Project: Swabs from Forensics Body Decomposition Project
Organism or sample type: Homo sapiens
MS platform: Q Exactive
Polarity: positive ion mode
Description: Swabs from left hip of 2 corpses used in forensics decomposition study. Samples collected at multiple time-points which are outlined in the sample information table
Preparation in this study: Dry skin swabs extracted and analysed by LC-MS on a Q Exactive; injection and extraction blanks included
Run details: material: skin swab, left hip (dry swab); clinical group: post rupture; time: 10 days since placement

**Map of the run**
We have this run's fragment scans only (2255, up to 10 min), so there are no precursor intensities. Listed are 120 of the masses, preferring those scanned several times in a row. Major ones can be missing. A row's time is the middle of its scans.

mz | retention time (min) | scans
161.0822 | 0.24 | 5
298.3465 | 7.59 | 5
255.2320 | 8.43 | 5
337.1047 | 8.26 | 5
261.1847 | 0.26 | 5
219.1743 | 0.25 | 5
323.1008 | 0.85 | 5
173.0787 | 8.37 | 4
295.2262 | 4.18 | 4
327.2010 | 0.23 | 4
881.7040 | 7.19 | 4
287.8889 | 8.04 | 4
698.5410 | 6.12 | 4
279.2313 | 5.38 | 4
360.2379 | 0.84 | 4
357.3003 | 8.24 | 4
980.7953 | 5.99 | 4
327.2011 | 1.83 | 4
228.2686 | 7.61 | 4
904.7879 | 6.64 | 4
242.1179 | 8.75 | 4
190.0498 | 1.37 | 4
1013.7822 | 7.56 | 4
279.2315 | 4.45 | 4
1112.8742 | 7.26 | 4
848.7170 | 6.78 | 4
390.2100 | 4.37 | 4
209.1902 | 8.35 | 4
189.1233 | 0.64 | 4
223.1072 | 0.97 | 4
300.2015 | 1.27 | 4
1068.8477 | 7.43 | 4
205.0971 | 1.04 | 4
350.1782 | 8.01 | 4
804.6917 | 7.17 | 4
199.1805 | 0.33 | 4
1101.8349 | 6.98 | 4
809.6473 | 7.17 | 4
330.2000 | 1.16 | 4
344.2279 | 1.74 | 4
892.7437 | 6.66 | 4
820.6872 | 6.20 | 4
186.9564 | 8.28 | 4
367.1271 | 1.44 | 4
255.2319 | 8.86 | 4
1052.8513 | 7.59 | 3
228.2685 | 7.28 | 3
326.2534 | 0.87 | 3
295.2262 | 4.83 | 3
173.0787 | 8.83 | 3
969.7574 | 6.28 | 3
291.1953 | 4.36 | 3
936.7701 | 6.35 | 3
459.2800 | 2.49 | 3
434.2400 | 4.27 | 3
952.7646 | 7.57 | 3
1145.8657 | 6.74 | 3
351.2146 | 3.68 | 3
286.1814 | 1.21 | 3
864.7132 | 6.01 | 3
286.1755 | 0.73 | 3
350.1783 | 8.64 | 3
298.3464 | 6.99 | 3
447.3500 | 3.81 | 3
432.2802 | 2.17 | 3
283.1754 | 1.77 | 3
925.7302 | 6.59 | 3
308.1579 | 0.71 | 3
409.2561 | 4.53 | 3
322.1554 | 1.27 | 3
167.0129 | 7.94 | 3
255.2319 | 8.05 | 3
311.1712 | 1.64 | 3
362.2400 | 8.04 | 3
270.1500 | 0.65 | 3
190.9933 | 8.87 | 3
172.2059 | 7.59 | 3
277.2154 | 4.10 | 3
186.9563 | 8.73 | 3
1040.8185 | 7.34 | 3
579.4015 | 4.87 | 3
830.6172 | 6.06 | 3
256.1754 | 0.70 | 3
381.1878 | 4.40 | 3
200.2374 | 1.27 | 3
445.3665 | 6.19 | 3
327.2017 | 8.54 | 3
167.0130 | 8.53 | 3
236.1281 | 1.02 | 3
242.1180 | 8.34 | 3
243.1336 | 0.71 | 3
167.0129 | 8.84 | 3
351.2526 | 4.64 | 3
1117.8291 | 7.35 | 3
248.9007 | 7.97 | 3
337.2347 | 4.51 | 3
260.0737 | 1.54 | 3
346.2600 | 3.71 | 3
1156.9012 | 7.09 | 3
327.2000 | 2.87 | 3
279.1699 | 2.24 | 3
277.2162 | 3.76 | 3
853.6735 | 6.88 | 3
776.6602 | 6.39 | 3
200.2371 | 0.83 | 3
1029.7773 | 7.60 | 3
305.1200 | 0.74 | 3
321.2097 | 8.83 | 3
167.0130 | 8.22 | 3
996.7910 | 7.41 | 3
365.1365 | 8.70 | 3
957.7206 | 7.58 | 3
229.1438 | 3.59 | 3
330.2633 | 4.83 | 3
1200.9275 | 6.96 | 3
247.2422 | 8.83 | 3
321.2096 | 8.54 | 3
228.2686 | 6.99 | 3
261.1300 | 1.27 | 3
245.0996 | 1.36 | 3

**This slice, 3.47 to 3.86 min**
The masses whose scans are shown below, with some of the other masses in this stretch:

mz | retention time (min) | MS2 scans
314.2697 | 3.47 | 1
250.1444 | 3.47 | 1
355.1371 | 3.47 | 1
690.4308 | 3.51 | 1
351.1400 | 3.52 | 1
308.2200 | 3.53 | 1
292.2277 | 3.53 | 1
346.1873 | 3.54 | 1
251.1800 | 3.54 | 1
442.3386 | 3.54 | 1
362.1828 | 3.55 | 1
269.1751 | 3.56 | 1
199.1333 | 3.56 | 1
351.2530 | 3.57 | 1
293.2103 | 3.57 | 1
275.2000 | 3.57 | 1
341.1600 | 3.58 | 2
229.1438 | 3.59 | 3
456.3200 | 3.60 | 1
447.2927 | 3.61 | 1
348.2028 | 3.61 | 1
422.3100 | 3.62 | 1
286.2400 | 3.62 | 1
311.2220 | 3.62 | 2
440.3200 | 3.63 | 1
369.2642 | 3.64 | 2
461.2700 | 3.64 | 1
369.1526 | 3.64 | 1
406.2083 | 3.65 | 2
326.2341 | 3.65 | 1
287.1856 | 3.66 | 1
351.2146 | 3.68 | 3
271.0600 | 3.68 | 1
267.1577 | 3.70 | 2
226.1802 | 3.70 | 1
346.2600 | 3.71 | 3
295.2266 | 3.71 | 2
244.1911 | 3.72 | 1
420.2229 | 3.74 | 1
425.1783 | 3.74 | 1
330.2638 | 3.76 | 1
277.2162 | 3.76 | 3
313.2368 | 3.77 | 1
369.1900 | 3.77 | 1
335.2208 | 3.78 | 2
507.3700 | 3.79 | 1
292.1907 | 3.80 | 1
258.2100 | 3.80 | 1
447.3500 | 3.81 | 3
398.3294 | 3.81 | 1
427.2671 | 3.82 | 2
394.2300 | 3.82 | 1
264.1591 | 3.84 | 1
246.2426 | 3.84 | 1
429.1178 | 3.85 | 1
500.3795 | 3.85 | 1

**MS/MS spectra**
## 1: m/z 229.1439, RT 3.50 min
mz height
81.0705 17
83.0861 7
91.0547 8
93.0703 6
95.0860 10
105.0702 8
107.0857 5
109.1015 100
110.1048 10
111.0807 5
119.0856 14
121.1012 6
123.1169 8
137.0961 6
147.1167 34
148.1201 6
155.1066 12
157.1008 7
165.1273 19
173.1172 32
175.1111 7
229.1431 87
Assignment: Ion C12H21O4+, likely [M+H]+ of C12H20O4; structure open.
Fragment ions:
  229.1431 C12H21O4+ (precursor)
  175.1111 C12H15O+ loss of 3 H2O
  173.1172 C9H17O3+ loss of C3H4O
  165.1273 C11H17O+ loss of CH2O2 + H2O
  157.1008 C12H13+
  155.1066 C9H15O2+ loss of C3H6O2
  147.1167 C11H15+
  137.0961 C9H13O+ loss of C3H8O3
  123.1169 C9H15+
  121.1012 C9H13+
  119.0856 C9H11+
  111.0807 C7H11O+
  109.1015 C8H13+
  107.0857 C8H11+
  105.0702 C8H9+
  95.0860 C7H11+
  93.0703 C7H9+
  91.0547 C7H7+
  83.0861 C6H11+
  81.0705 C6H9+

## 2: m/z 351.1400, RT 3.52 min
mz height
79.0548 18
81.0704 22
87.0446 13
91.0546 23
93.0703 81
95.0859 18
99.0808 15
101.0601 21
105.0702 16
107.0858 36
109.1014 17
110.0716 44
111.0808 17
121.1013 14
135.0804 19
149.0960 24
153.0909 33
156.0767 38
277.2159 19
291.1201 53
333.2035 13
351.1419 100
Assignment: Ion C16H24NaO7+, likely [M+Na]+ of C16H24O7; structure open. A better scan would help confirm this.
Fragment ions:
  351.1419 C16H24NaO7+ (precursor)
  291.1201 C14H20NaO5+ loss of C2H4O2
  153.0909 C9H13O2+
  149.0960 C10H13O+
  135.0804 C9H11O+
  121.1013 C9H13+
  111.0808 C7H11O+
  109.1014 C8H13+
  107.0858 C8H11+
  105.0702 C8H9+
  101.0601 C5H9O2+
  99.0808 C6H11O+
  95.0859 C7H11+
  93.0703 C7H9+
  91.0546 C7H7+
  87.0446 C4H7O2+
  81.0704 C6H9+
  79.0548 C6H7+

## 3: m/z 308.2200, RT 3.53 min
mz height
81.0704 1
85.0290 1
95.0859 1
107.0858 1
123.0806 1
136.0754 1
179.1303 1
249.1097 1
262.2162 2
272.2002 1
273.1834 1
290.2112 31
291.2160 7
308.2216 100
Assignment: Ion C18H30NO3+, likely [M+H]+ of C18H29NO3; structure open.
Fragment ions:
  308.2216 C18H30NO3+ (precursor)
  290.2112 C18H28NO2+ loss of H2O
  262.2162 C17H28NO+ loss of CH2O2
Chance of each structure for C18H29NO3 [M+H]+:
  1-hydroxy-12-(5-hydroxy-6-methylpyridin-2-yl)dodecan-6-one, Cc1nc(CCCCCCC(=O)CCCCCO)ccc1O: 6%
  12-(4-hydroxyanilino)dodecanoic acid, O=C(O)CCCCCCCCCCCNc1ccc(O)cc1: 4%
  O=C(O)CC1(CN2CC3(CCCCC3)CC2=O)CCCCC1: 3%
  something else: 87%

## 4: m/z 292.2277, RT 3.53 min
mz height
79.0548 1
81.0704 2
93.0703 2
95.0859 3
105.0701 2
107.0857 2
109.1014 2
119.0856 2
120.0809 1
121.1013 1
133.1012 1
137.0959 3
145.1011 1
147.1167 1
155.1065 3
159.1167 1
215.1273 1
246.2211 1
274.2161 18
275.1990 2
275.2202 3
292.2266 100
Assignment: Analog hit: FA 18:2;O3 | [M+H-2H2O]+ | delta -0.9840 | +HN -O. That gives C18H30NO2+. The formula is firmer than the structure.
Fragment ions:
  292.2266 C18H30NO2+ (precursor)
  274.2161 C18H28NO+ loss of H2O
  246.2211 C17H28N+ loss of CH2O2
  159.1167 C12H15+
  147.1167 C11H15+
  145.1011 C11H13+
  137.0959 C9H13O+
  121.1013 C9H13+
  120.0809 C8H10N+
  119.0856 C9H11+
  109.1014 C8H13+
  107.0857 C8H11+
  105.0701 C8H9+
  95.0859 C7H11+
  93.0703 C7H9+
  81.0704 C6H9+
  79.0548 C6H7+

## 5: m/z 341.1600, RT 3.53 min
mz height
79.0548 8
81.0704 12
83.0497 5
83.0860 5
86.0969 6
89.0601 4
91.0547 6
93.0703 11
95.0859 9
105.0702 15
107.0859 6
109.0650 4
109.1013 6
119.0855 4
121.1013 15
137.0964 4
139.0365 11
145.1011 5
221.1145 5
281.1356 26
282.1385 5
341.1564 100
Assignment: By mass alone: 145.1011 C11H13+, 121.1013 C9H13+, 119.0855 C9H11+, 109.1013 C8H13+, 107.0859 C8H11+, 105.0702 C8H9+, 95.0859 C7H11+, 93.0703 C7H9+, 91.0547 C7H7+, 89.0601 C4H9O2+, 86.0969 C5H12N+, 83.0860 C6H11+, 83.0497 C5H7O+, 81.0704 C6H9+, 79.0548 C6H7+. Possible markers: 91.0547 (benzyl or tropylium), 89.0601 (polyethylene glycol unit), 86.0969 (leucine or isoleucine immonium).

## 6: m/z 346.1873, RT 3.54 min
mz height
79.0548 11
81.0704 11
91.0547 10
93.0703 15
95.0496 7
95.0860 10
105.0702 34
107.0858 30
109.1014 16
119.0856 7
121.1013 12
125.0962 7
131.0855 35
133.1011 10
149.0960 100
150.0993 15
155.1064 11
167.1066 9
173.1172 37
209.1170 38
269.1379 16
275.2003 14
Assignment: Elutes with scan 2, and the two masses fit one molecule, C16H24O7, as [M+Na]+ there and [M+NH4]+ here. The ion is then C16H28NO7+.
Fragment ions:
  269.1379 C14H21O5+ loss of C2H7NO2
  209.1170 C12H17O3+
  173.1172 C9H17O3+
  167.1066 C10H15O2+
  155.1064 C9H15O2+
  149.0960 C10H13O+
  131.0855 C10H11+
  125.0962 C8H13O+
  121.1013 C9H13+
  119.0856 C9H11+
  109.1014 C8H13+
  107.0858 C8H11+
  105.0702 C8H9+
  95.0860 C7H11+
  95.0496 C6H7O+
  93.0703 C7H9+
  91.0547 C7H7+
  81.0704 C6H9+
  79.0548 C6H7+

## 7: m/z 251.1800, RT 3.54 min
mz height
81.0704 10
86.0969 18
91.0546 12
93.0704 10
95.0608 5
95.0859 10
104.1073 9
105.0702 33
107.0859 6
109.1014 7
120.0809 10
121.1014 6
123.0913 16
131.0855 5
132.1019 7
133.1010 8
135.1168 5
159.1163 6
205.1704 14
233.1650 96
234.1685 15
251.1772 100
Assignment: By mass alone: 159.1163 C12H15+, 131.0855 C10H11+, 121.1014 C9H13+, 107.0859 C8H11+, 105.0702 C8H9+, 104.1073 C5H14NO+, 95.0859 C7H11+, 93.0704 C7H9+, 91.0546 C7H7+, 86.0969 C5H12N+, 81.0704 C6H9+. Possible markers: 86.0969 (leucine or isoleucine immonium).

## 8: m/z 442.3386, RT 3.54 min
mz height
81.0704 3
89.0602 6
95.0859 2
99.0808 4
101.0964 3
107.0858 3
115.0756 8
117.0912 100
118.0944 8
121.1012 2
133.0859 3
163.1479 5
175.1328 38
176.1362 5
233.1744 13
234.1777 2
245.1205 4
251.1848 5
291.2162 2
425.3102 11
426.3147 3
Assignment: Likely PPG (7), CC(O)COC(C)COC(C)COC(C)COC(C)COC(C)COC(C)CO (C21H44O8, [M+NH4]+). Class: Organooxygen compounds.
Fragment ions:
  425.3102 C21H45O8+ loss of NH3
  251.1848 C12H27O5+
  233.1744 C12H25O4+
  175.1328 C9H19O3+
  163.1479 C12H19+
  117.0912 C6H13O2+
  115.0756 C6H11O2+
  89.0602 C4H9O2+ (*COC(C)CO)
Chance of each structure for C21H44O8 [M+NH4]+:
  PPG (7), CC(O)COC(C)COC(C)COC(C)COC(C)COC(C)COC(C)CO: 74%
  CC(O)COCC(C)OCC(C)OCC(C)OCC(C)OCC(C)OCC(C)O: 4%
  something else: 22%

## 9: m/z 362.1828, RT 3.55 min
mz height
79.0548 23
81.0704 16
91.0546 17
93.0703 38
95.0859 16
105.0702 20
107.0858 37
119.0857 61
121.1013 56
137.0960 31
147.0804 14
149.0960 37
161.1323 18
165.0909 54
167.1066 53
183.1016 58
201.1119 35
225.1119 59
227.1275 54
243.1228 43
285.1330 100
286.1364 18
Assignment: Ion C16H28NO8+, likely [M+NH4]+ of C16H24O8; structure open.
Fragment ions:
  285.1330 C14H21O6+ loss of C2H7NO2
  243.1228 C12H19O5+
  227.1275 C12H19O4+
  225.1119 C12H17O4+
  201.1119 C10H17O4+
  183.1016 C10H15O3+
  167.1066 C10H15O2+
  165.0909 C10H13O2+
  161.1323 C12H17+
  149.0960 C10H13O+
  147.0804 C10H11O+
  137.0960 C9H13O+
  121.1013 C9H13+
  119.0857 C9H11+
  107.0858 C8H11+
  105.0702 C8H9+
  95.0859 C7H11+
  93.0703 C7H9+
  91.0546 C7H7+
  81.0704 C6H9+
  79.0548 C6H7+

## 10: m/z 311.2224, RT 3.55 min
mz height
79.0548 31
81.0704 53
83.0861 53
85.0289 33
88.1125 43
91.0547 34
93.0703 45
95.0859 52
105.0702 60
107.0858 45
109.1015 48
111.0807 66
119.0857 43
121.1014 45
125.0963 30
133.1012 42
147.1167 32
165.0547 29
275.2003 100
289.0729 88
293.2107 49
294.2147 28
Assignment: By mass alone: 147.1167 C11H15+, 121.1014 C9H13+, 119.0857 C9H11+, 109.1015 C8H13+, 107.0858 C8H11+, 105.0702 C8H9+, 95.0859 C7H11+, 93.0703 C7H9+, 91.0547 C7H7+, 88.1125 C5H14N+, 85.0289 C4H5O2+, 83.0861 C6H11+, 81.0704 C6H9+, 79.0548 C6H7+. Possible markers: 91.0547 (benzyl or tropylium).

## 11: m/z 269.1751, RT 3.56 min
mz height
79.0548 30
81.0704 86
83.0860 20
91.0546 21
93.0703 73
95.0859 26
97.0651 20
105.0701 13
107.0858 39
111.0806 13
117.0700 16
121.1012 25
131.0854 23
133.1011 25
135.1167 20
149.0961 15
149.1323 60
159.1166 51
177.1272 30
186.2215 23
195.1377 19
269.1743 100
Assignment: Ion formula C15H25O4+; adduct and structure open.
Fragment ions:
  269.1743 C15H25O4+ (precursor)
  195.1377 C12H19O2+ loss of C3H6O2
  177.1272 C12H17O+ loss of C3H8O3
  159.1166 C12H15+
  149.1323 C11H17+
  149.0961 C10H13O+
  135.1167 C10H15+
  131.0854 C10H11+
  121.1012 C9H13+
  117.0700 C9H9+
  111.0806 C7H11O+
  107.0858 C8H11+
  105.0701 C8H9+
  97.0651 C6H9O+
  95.0859 C7H11+
  93.0703 C7H9+
  91.0546 C7H7+
  83.0860 C6H11+
  81.0704 C6H9+
  79.0548 C6H7+

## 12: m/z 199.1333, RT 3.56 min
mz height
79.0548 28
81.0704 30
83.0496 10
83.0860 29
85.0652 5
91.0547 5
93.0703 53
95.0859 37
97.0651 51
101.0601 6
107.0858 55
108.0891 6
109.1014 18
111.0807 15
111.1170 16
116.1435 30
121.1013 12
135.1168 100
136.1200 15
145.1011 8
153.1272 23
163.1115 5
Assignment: Ion C11H19O3+, likely [M+H]+ of C11H18O3; structure open.
Fragment ions:
  163.1115 C11H15O+ loss of 2 H2O
  153.1272 C10H17O+ loss of CH2O2
  145.1011 C11H13+ loss of 3 H2O
  135.1168 C10H15+ loss of CH2O2 + H2O
  121.1013 C9H13+ loss of C2H6O3
  111.1170 C8H15+ loss of C3H4O3
  111.0807 C7H11O+ loss of C4H8O2
  109.1014 C8H13+ loss of C3H6O3
  107.0858 C8H11+ loss of C3H8O3
  101.0601 C5H9O2+ loss of C6H10O
  97.0651 C6H9O+
  95.0859 C7H11+
  93.0703 C7H9+
  91.0547 C7H7+
  85.0652 C5H9O+
  83.0860 C6H11+
  83.0496 C5H7O+
  81.0704 C6H9+
  79.0548 C6H7+

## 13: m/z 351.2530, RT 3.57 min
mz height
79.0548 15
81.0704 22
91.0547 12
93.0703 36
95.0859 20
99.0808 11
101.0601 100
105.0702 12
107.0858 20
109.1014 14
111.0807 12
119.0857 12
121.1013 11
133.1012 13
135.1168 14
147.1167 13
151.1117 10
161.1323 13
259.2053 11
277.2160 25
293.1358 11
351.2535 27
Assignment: Best ion formula, uncertain: C21H35O4+.
Fragment ions:
  351.2535 C21H35O4+ (precursor)
  277.2160 C18H29O2+ loss of C3H6O2
  259.2053 C18H27O+ loss of C3H8O3
  161.1323 C12H17+
  151.1117 C10H15O+
  147.1167 C11H15+
  135.1168 C10H15+
  121.1013 C9H13+
  119.0857 C9H11+
  111.0807 C7H11O+
  109.1014 C8H13+
  107.0858 C8H11+
  105.0702 C8H9+
  101.0601 C5H9O2+
  99.0808 C6H11O+
  95.0859 C7H11+
  93.0703 C7H9+
  91.0547 C7H7+
  81.0704 C6H9+
  79.0548 C6H7+

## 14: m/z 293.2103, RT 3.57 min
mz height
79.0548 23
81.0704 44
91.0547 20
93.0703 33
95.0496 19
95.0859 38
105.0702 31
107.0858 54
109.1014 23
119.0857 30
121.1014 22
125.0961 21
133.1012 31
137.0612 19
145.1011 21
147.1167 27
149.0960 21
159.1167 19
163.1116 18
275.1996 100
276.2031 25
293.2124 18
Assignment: Ion formula C18H29O3+; adduct and structure open. Class: Fatty Acyls.
Fragment ions:
  293.2124 C18H29O3+ (precursor)
  275.1996 C18H27O2+ loss of H2O
  163.1116 C11H15O+
  159.1167 C12H15+
  149.0960 C10H13O+
  147.1167 C11H15+
  145.1011 C11H13+
  125.0961 C8H13O+
  121.1014 C9H13+
  119.0857 C9H11+
  109.1014 C8H13+
  107.0858 C8H11+
  105.0702 C8H9+
  95.0859 C7H11+
  95.0496 C6H7O+
  93.0703 C7H9+
  91.0547 C7H7+
  81.0704 C6H9+
  79.0548 C6H7+

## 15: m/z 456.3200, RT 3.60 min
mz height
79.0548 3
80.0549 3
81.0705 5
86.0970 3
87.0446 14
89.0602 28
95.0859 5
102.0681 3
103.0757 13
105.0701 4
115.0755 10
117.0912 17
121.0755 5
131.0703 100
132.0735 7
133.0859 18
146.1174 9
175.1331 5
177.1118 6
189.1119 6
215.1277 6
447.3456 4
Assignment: By mass alone: 121.0755 C7H9N2+, 103.0757 C5H11O2+, 89.0602 C4H9O2+, 87.0446 C4H7O2+, 81.0705 C6H9+. Possible markers: 89.0602 (polyethylene glycol unit).

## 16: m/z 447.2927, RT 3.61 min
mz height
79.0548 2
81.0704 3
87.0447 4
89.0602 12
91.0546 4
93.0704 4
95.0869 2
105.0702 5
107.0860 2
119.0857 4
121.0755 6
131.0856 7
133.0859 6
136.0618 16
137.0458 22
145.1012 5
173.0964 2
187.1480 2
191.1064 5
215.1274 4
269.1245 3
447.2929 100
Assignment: Comes out with scan 8, and together they fit one molecule, C21H44O8, as [M+NH4]+ there and [M+Na]+ here. The ion is then C21H44NaO8+.
Fragment ions:
  447.2929 C21H44NaO8+ (precursor)
  269.1245 C10H21O8+
  215.1274 C11H19O4+
  191.1064 C12H15O2+
  187.1480 C14H19+
  173.0964 C12H13O+
  145.1012 C11H13+
  131.0856 C10H11+
  119.0857 C9H11+
  107.0860 C8H11+
  105.0702 C8H9+
  93.0704 C7H9+
  91.0546 C7H7+
  89.0602 C4H9O2+
  87.0447 C4H7O2+
  81.0704 C6H9+
  79.0548 C6H7+

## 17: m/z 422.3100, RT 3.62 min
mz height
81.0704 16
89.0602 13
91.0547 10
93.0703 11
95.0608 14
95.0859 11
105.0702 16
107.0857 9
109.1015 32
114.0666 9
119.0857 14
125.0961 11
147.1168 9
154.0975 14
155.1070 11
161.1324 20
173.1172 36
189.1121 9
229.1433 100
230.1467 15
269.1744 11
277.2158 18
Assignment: A weak lead: MG 18:1;O3, C21H40O7, [M+NH4]+.
Fragment ions:
  277.2158 C18H29O2+
  229.1433 C12H21O4+
  189.1121 C9H17O4+
  173.1172 C9H17O3+
  161.1324 C12H17+
  155.1070 C9H15O2+
  147.1168 C11H15+
  125.0961 C8H13O+
  119.0857 C9H11+
  109.1015 C8H13+
  107.0857 C8H11+
  105.0702 C8H9+
  95.0859 C7H11+
  93.0703 C7H9+
  91.0547 C7H7+
  89.0602 C4H9O2+
  81.0704 C6H9+

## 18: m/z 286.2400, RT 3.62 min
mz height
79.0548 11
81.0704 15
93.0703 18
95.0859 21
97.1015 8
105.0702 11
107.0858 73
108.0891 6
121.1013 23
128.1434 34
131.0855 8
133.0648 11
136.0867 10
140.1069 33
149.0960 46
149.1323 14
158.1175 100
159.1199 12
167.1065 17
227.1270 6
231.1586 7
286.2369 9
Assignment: Best ion formula, uncertain: C16H32NO3+.
Fragment ions:
  286.2369 C16H32NO3+ (precursor)
  158.1175 C8H16NO2+
  149.1323 C11H17+
  149.0960 C10H13O+
  140.1069 C8H14NO+
  133.0648 C9H9O+
  131.0855 C10H11+
  128.1434 C8H18N+
  121.1013 C9H13+
  107.0858 C8H11+
  105.0702 C8H9+
  97.1015 C7H13+
  95.0859 C7H11+
  93.0703 C7H9+
  81.0704 C6H9+
  79.0548 C6H7+

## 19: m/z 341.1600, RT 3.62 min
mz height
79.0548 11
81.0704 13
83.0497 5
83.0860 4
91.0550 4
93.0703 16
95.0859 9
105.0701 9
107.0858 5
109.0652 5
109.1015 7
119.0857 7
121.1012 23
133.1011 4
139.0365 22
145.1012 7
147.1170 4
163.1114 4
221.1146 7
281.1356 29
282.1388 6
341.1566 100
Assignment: By mass alone: 147.1170 C11H15+, 145.1012 C11H13+, 121.1012 C9H13+, 119.0857 C9H11+, 109.1015 C8H13+, 109.0652 C7H9O+, 107.0858 C8H11+, 105.0701 C8H9+, 95.0859 C7H11+, 93.0703 C7H9+, 91.0550 C7H7+, 83.0860 C6H11+, 83.0497 C5H7O+, 81.0704 C6H9+, 79.0548 C6H7+.

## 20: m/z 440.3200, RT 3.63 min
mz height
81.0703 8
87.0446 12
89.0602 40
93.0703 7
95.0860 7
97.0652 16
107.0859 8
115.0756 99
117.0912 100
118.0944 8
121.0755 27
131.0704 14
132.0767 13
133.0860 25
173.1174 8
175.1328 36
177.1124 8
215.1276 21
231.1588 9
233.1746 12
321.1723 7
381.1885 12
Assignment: Formula candidates: C21H46NO8+ 0.42. By mass alone: 121.0755 C7H9N2+, 107.0859 C8H11+, 97.0652 C6H9O+, 95.0860 C7H11+, 93.0703 C7H9+, 89.0602 C4H9O2+, 87.0446 C4H7O2+, 81.0703 C6H9+. Possible markers: 89.0602 (polyethylene glycol unit).

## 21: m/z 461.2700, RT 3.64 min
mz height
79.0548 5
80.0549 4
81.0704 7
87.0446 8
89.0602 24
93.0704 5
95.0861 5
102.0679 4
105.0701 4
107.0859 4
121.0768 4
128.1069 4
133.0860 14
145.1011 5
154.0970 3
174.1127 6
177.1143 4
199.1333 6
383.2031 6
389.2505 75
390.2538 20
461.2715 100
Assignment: By mass alone: 145.1011 C11H13+, 107.0859 C8H11+, 105.0701 C8H9+, 95.0861 C7H11+, 93.0704 C7H9+, 89.0602 C4H9O2+, 87.0446 C4H7O2+, 81.0704 C6H9+, 79.0548 C6H7+. Possible markers: 89.0602 (polyethylene glycol unit).

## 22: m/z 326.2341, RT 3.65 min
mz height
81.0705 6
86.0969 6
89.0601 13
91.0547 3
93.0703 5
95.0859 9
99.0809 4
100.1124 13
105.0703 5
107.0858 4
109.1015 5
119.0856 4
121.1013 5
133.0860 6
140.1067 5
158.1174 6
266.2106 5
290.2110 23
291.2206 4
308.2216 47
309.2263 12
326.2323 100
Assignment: Formula candidates: C18H32NO4+ 0.84. Top candidate: [M+H]+ of C18H31NO4. If C18H32NO4+: assigned product ions: 308.2216 C18H30NO3+, 290.2110 C18H28NO2+, 266.2106 C16H28NO2+, 158.1174 C8H16NO2+, 140.1067 C8H14NO+, 121.1013 C9H13+, 119.0856 C9H11+, 109.1015 C8H13+, 107.0858 C8H11+, 105.0703 C8H9+, 100.1124 C6H14N+, 99.0809 C6H11O+, 95.0859 C7H11+, 93.0703 C7H9+, 91.0547 C7H7+, 86.0969 C5H12N+, 81.0705 C6H9+.

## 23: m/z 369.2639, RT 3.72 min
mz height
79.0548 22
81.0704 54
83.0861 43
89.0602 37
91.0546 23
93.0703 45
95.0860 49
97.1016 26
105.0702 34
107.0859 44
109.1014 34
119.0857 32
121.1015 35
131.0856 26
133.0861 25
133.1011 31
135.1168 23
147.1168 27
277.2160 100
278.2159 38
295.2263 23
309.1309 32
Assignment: Appears at about the same time as scan 17, and the two masses fit one molecule, C21H40O7, as [M+NH4]+ there and [M+H-2H2O]+ here. So this ion is probably C21H37O5+.
Fragment ions:
  295.2263 C18H31O3+ loss of C3H6O2
  277.2160 C18H29O2+ loss of C3H8O3
  147.1168 C11H15+
  135.1168 C10H15+
  131.0856 C10H11+
  121.1015 C9H13+
  119.0857 C9H11+
  109.1014 C8H13+
  107.0859 C8H11+
  105.0702 C8H9+
  97.1016 C7H13+
  95.0860 C7H11+
  93.0703 C7H9+
  91.0546 C7H7+
  83.0861 C6H11+
  81.0704 C6H9+
  79.0548 C6H7+

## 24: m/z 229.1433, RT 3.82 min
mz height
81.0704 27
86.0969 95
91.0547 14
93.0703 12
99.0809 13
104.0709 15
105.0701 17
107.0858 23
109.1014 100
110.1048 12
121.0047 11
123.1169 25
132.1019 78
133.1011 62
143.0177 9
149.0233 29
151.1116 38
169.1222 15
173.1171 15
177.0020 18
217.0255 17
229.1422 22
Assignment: Mass differences fit C2H4O2 to 169.1222. By mass alone: 123.1169 C9H15+, 109.1014 C8H13+, 107.0858 C8H11+, 99.0809 C6H11O+, 93.0703 C7H9+, 86.0969 C5H12N+, 81.0704 C6H9+. Possible markers: 86.0969 (leucine or isoleucine immonium).

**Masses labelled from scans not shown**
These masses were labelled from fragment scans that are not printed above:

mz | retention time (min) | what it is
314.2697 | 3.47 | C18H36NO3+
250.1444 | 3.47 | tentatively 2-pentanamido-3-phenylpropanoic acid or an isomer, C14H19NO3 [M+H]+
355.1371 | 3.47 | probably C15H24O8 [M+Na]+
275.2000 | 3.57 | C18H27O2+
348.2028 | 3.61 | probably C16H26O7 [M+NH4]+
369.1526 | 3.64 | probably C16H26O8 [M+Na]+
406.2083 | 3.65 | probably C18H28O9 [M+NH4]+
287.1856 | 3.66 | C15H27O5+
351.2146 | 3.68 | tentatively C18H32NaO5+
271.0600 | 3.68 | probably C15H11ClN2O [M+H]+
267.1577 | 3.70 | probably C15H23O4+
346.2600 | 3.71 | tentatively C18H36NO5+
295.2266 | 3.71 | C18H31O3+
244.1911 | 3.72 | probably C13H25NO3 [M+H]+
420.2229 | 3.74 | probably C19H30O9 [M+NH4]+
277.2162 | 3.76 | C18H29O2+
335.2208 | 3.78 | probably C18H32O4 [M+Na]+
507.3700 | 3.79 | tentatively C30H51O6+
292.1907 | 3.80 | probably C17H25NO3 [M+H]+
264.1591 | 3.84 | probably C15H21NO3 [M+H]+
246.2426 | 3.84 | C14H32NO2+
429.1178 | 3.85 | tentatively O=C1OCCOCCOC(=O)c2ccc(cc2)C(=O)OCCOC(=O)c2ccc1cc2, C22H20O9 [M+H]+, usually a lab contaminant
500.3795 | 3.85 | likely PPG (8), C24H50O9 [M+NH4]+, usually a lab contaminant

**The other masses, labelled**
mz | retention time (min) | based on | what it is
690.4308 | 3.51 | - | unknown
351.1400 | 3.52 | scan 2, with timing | probably [M+Na]+ of the molecule that gives 346.1873 (C16H24O7)
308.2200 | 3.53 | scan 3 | probably C18H29NO3 [M+H]+
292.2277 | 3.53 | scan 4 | C18H30NO2+
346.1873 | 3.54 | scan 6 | probably C16H24O7 [M+NH4]+
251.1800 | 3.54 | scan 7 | unknown
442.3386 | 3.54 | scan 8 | likely PPG (7), C21H44O8 [M+NH4]+, usually a lab contaminant
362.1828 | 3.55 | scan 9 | probably C16H24O8 [M+NH4]+
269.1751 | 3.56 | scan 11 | C15H25O4+
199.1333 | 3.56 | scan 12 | probably C11H18O3 [M+H]+
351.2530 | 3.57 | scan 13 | tentatively C21H35O4+
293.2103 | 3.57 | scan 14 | C18H29O3+
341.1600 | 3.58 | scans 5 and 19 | unknown
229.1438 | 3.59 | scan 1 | probably C12H20O4 [M+H]+
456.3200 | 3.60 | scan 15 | unknown
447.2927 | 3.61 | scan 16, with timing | probably [M+Na]+ of the molecule that gives 442.3386 (likely PPG (7)), usually a lab contaminant
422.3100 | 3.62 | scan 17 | tentatively MG 18:1;O3, C21H40O7 [M+NH4]+
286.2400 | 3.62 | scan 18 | tentatively C16H32NO3+
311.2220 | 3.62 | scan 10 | unknown
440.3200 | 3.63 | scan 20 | unknown
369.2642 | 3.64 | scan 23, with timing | probably [M+H-2H2O]+ of the molecule that gives 422.3100 (tentatively MG 18:1;O3)
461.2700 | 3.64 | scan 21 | unknown
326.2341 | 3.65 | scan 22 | unknown
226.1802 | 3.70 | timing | probably [M+H-H2O]+ of the molecule that gives 244.1911 (C13H25NO3)
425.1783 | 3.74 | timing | probably [M+Na]+ of the molecule that gives 420.2229 (C19H30O9)
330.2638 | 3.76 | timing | probably [M+NH4]+ of the molecule that gives 335.2208 (C18H32O4)
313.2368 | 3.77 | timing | probably [M+H]+ of the molecule that gives 335.2208 (C18H32O4)
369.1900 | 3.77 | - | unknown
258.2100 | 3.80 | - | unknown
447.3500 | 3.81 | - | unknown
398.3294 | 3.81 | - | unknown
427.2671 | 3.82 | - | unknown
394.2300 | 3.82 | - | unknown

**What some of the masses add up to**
- At 3.54 min, 2 masses probably come from one molecule, C16H24O7: 346.1873 [M+NH4]+ and 351.1400 [M+Na]+.
- At 3.54 min, 2 masses probably come from one molecule, likely PPG (7) (C21H44O8), usually a lab contaminant: 442.3386 [M+NH4]+ and 447.2927 [M+Na]+.
- At 3.62 min, 2 masses probably come from one molecule, tentatively MG 18:1;O3 (C21H40O7): 422.3100 [M+NH4]+ and 369.2642 [M+H-2H2O]+.
- At 3.72 min, 2 masses probably come from one molecule, C13H25NO3: 244.1911 [M+H]+ and 226.1802 [M+H-H2O]+.
- At 3.74 min, 2 masses probably come from one molecule, C19H30O9: 420.2229 [M+NH4]+ and 425.1783 [M+Na]+.
- At 3.78 min, 3 masses probably come from one molecule, C18H32O4: 335.2208 [M+Na]+, 313.2368 [M+H]+ and 330.2638 [M+NH4]+.